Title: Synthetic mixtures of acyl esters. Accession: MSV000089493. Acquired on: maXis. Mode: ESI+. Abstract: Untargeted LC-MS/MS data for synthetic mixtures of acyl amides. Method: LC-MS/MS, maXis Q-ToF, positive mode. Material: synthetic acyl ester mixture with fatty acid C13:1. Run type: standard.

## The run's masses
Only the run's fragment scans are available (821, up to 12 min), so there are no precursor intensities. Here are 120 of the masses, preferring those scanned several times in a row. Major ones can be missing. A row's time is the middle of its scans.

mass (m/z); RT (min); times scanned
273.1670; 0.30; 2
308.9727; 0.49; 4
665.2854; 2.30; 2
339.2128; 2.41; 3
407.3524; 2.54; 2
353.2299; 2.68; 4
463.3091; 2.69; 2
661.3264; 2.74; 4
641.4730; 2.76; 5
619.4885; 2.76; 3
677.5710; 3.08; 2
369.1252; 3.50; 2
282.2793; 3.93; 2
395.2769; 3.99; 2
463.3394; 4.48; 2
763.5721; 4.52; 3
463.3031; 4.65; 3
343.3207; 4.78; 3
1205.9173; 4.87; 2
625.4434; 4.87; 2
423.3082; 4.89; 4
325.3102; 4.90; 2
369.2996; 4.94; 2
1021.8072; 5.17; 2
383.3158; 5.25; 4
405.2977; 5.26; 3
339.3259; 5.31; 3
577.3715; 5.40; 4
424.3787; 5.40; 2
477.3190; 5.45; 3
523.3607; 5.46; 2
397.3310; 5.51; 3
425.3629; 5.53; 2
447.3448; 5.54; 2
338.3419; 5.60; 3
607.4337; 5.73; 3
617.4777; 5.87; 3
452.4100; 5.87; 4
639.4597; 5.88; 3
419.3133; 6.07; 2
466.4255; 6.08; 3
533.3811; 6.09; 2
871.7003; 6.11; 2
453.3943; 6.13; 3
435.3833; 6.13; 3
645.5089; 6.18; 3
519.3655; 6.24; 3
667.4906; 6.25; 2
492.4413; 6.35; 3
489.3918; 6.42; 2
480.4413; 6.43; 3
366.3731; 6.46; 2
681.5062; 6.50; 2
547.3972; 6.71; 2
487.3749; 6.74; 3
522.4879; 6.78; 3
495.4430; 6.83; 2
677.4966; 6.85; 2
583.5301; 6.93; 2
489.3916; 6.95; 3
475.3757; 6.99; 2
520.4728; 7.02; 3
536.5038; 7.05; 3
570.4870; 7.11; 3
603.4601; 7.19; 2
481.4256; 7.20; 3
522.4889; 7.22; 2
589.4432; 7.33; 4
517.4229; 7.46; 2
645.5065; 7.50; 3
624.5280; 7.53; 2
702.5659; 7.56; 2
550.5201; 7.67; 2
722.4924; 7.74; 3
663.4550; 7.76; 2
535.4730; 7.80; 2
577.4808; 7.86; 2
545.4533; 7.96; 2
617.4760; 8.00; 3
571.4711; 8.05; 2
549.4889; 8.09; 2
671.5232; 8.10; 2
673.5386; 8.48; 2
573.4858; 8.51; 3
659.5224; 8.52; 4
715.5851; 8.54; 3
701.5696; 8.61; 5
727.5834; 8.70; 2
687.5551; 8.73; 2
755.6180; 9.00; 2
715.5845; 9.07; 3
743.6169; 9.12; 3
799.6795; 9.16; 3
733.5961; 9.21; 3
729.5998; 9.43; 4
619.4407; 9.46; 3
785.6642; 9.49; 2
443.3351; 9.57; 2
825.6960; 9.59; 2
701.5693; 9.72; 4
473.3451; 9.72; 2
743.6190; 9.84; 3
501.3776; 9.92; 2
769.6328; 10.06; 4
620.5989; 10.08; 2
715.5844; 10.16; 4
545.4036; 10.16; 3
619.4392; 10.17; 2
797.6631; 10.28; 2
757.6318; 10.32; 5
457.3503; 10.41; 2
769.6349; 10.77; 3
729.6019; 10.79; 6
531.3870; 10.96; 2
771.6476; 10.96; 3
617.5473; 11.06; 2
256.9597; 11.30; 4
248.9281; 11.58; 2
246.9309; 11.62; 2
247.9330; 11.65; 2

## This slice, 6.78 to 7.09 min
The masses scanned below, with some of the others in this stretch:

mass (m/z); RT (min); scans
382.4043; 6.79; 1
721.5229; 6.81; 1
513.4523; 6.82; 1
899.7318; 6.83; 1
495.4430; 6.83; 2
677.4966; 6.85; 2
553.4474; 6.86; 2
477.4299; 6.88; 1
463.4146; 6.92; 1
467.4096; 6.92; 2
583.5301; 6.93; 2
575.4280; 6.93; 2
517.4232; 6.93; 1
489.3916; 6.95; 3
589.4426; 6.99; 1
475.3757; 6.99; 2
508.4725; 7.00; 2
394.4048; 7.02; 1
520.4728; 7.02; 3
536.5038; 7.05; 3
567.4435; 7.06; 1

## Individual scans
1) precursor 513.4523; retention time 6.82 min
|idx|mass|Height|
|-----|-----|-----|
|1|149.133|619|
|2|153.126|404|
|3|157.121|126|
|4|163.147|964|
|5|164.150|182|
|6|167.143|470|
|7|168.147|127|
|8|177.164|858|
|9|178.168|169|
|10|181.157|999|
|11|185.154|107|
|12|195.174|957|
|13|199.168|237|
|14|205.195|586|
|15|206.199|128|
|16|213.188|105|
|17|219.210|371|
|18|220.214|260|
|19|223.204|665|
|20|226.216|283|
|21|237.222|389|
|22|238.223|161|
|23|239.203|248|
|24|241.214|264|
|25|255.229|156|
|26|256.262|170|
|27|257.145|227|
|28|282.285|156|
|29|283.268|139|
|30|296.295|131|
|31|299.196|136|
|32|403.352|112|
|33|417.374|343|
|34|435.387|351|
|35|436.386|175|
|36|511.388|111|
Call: Tentative composition C31H61O5+.

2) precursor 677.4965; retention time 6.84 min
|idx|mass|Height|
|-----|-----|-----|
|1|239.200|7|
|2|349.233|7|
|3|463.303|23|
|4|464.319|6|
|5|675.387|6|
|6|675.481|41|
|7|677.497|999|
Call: Tentative formulas, best first: C38H70NaO8+ 0.52. The first would be C38H70O8 as [M+Na]+. Assuming C38H70NaO8+: assigned product ions: 463.303 C25H44NaO6+, 349.233 C19H34NaO4+, 239.200 C15H27O2+.

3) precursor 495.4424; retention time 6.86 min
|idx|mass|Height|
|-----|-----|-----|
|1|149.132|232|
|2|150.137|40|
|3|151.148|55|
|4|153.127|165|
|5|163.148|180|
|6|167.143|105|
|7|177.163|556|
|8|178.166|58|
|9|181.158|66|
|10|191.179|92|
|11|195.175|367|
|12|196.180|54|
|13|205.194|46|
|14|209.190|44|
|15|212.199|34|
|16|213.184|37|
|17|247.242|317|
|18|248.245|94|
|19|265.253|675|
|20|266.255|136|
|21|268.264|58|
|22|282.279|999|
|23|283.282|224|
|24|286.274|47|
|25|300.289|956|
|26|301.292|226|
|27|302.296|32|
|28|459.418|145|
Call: Tentative composition C31H59O4+. A better scan would help confirm this. Confidence 0.74.
Fragment ions: 149.132 C11H17+; 151.148 C11H19+; 153.127 C10H17O+; 163.148 C12H19+; 167.143 C11H19O+; 177.163 C13H21+; 181.158 C12H21O+; 191.179 C14H23+; 195.175 C13H23O+; 205.194 C15H25+; 209.190 C14H25O+; 247.242 C18H31+; 265.253 C18H33O+; 459.418 C31H55O2+

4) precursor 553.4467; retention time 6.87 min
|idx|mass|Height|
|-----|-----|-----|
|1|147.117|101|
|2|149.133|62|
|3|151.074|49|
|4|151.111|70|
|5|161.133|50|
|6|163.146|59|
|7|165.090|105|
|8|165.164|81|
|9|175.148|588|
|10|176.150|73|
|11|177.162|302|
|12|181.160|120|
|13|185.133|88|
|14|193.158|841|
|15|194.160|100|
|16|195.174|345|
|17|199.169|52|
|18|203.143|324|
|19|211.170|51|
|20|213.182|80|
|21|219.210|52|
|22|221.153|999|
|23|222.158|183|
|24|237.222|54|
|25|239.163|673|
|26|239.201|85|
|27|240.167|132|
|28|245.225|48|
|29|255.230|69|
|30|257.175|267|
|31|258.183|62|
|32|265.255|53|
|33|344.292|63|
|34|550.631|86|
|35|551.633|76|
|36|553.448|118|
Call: Tentative formulas, best first: C33H61O6+ 0.86. The first would be C33H60O6 as [M+H]+. Assuming C33H61O6+: assigned ions: 257.175 C14H25O4+, 245.225 C18H29+, 239.163 C14H23O3+, 221.153 C14H21O2+, 219.210 C16H27+, 203.143 C14H19O+, 199.169 C12H23O2+, 195.174 C13H23O+, 193.158 C13H21O+, 185.133 C14H17+, 177.162 C13H21+, 175.148 C13H19+, 165.164 C12H21+, 165.090 C10H13O2+, 151.111 C10H15O+, 151.074 C9H11O2+, 147.117 C11H15+.

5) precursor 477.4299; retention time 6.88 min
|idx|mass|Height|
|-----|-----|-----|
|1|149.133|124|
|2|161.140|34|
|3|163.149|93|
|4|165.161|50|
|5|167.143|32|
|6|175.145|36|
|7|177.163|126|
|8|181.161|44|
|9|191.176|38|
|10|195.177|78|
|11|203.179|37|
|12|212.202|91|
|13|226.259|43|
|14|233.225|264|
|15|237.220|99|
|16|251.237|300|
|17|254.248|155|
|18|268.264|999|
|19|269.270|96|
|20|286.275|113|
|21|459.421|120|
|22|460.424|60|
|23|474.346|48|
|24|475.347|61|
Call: Tentative composition C31H57O3+. Some main peaks are unassigned, so the spectrum may be mixed.

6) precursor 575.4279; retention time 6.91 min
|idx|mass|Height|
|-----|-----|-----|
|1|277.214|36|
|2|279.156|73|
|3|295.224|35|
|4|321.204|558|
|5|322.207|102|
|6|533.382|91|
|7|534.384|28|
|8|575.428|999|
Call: Tentative formulas, best first: C33H60NaO6+ 0.20.

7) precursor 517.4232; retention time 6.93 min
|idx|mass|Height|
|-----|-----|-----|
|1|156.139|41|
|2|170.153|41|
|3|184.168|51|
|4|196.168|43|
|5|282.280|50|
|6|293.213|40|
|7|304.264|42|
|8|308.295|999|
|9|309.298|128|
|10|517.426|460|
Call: Composition C31H58NaO4+; not identified further. This ion alone may not settle the call.

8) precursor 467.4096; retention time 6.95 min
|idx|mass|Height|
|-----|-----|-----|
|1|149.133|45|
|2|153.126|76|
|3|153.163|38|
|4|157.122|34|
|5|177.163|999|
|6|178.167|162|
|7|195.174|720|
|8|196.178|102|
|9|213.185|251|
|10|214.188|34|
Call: [M+H]+ of C29H54O4; a weak lead is 3-[(Z)-hexadec-9-enoyl]oxytridecanoic acid, CCCCCCC=CCCCCCCCC(=O)OC(CCCCCCCCCC)CC(=O)O or something close to it. Confidence 0.53.
Candidates for C29H54O4 [M+H]+, with the chance of each: 3-[(Z)-hexadec-9-enoyl]oxytridecanoic acid, CCCCCCC=CCCCCCCCC(=O)OC(CCCCCCCCCC)CC(=O)O 0.28; 3-tridec-12-enoyloxyhexadecanoic acid, C=CCCCCCCCCCCC(=O)OC(CCCCCCCCCCCCC)CC(=O)O 0.21; something else 0.51
Fragment ions: 149.133 C11H17+; 153.126 C10H17O+; 177.163 C13H21+; 195.174 C13H23O+; 213.185 C13H25O2+

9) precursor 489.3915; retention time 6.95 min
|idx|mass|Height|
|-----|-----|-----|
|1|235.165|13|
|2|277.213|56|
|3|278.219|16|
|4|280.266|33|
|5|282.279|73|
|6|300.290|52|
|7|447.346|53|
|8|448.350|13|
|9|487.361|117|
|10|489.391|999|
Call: Appears at about the same time as scan 8, and the two masses fit one molecule, C29H54O4, as [M+H]+ there and [M+Na]+ here. The ion is then C29H54NaO4+.

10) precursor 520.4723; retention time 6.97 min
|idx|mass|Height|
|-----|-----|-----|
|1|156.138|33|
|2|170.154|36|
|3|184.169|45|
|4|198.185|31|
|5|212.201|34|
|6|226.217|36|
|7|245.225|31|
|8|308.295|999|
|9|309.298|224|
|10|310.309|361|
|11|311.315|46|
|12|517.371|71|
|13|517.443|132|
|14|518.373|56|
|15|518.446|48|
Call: Tentative formulas, best first: C33H62NO3+ 0.77. The first would be C33H61NO3 as [M+H]+. Assuming C33H62NO3+: fragments: 310.309 C20H40NO+, 308.295 C20H38NO+, 184.169 C11H22NO+.

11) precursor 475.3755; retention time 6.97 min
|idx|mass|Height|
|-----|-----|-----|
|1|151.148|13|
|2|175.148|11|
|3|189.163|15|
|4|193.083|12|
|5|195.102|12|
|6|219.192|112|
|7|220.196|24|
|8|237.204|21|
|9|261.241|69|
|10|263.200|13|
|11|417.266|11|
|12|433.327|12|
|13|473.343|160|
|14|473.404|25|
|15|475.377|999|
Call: Composition C28H52NaO4+; not identified further. A better scan would help confirm this.

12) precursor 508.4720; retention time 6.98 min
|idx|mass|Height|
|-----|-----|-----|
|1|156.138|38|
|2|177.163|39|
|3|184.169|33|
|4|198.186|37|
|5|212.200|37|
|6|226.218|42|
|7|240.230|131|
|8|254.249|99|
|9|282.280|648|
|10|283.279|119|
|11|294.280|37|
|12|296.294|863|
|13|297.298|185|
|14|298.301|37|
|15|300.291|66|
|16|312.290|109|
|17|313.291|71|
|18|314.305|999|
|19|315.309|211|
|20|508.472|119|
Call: Tentative composition C32H62NO3+. Confidence 0.53.
Fragment ions: 296.294 C19H38NO+; 312.290 C19H38NO2+; 314.305 C19H40NO2+; 508.472 C32H62NO3+ (precursor)

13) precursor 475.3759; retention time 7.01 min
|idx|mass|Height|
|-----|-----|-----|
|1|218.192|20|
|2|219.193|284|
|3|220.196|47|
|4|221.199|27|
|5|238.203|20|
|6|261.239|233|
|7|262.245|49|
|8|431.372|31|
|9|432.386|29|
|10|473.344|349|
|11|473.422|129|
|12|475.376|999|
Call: Composition C28H52NaO4+; not identified further. A better scan would help confirm this.

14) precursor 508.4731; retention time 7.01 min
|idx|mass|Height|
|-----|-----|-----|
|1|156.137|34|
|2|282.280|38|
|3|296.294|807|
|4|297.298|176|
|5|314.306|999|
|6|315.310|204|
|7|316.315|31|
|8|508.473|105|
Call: Tentative composition C32H62NO3+. Confidence 0.53.
Fragment ions: 296.294 C19H38NO+; 314.306 C19H40NO2+; 508.473 C32H62NO3+ (precursor)

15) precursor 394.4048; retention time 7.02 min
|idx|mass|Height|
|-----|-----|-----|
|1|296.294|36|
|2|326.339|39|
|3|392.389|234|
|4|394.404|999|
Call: Composition C26H52NO+; not identified further.

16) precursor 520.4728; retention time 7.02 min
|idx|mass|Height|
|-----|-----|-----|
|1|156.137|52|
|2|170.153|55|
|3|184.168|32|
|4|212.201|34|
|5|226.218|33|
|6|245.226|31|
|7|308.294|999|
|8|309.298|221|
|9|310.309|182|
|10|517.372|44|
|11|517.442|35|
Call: Tentative formulas, best first: C33H62NO3+ 0.73. The first would be C33H61NO3 as [M+H]+. Assuming C33H62NO3+: fragments: 310.309 C20H40NO+, 308.294 C20H38NO+, 170.153 C10H20NO+, 156.137 C9H18NO+.

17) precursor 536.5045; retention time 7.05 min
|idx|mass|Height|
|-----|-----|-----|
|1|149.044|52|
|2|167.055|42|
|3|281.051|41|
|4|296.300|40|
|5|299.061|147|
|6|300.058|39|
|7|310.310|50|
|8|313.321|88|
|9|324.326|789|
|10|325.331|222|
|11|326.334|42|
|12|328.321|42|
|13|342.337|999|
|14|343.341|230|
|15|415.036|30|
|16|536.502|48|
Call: Tentative formulas, best first: C34H66NO3+ 0.54. The first would be C34H65NO3 as [M+H]+. Assuming C34H66NO3+: assigned product ions: 342.337 C21H44NO2+, 328.321 C20H42NO2+, 324.326 C21H42NO+, 310.310 C20H40NO+.

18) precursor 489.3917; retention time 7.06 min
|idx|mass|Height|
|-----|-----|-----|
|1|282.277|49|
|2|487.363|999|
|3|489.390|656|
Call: Appears at about the same time as scan 8, and the two masses fit one molecule, C29H54O4, as [M+H]+ there and [M+Na]+ here. So this ion is probably C29H54NaO4+.

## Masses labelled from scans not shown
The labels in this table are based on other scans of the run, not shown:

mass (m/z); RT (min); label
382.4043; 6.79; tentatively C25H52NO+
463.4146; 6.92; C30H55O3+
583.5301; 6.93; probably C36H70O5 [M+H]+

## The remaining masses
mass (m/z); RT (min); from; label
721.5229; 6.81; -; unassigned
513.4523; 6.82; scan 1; tentatively C31H61O5+
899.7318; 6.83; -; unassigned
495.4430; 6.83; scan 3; tentatively C31H59O4+
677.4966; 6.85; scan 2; unassigned
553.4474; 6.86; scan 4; unassigned
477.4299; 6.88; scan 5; tentatively C31H57O3+ (the spectrum may be mixed)
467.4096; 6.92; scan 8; tentatively 3-[(Z)-hexadec-9-enoyl]oxytridecanoic acid or an isomer, C29H54O4 [M+H]+
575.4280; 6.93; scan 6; unassigned
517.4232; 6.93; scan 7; probably C31H58NaO4+
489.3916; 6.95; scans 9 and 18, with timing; probably [M+Na]+ of the molecule that gives 467.4096 (tentatively 3-[(Z)-hexadec-9-enoyl]oxytridecanoic acid or an isomer)
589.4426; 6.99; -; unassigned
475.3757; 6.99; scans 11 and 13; probably C28H52NaO4+
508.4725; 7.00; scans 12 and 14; tentatively C32H62NO3+
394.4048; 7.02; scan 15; probably C26H52NO+
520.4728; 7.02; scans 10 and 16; unassigned
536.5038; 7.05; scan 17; unassigned
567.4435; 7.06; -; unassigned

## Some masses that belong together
- At 6.92 min, 2 masses probably come from one molecule, tentatively 3-[(Z)-hexadec-9-enoyl]oxytridecanoic acid or an isomer (C29H54O4): 467.4096 [M+H]+ and 489.3916 [M+Na]+.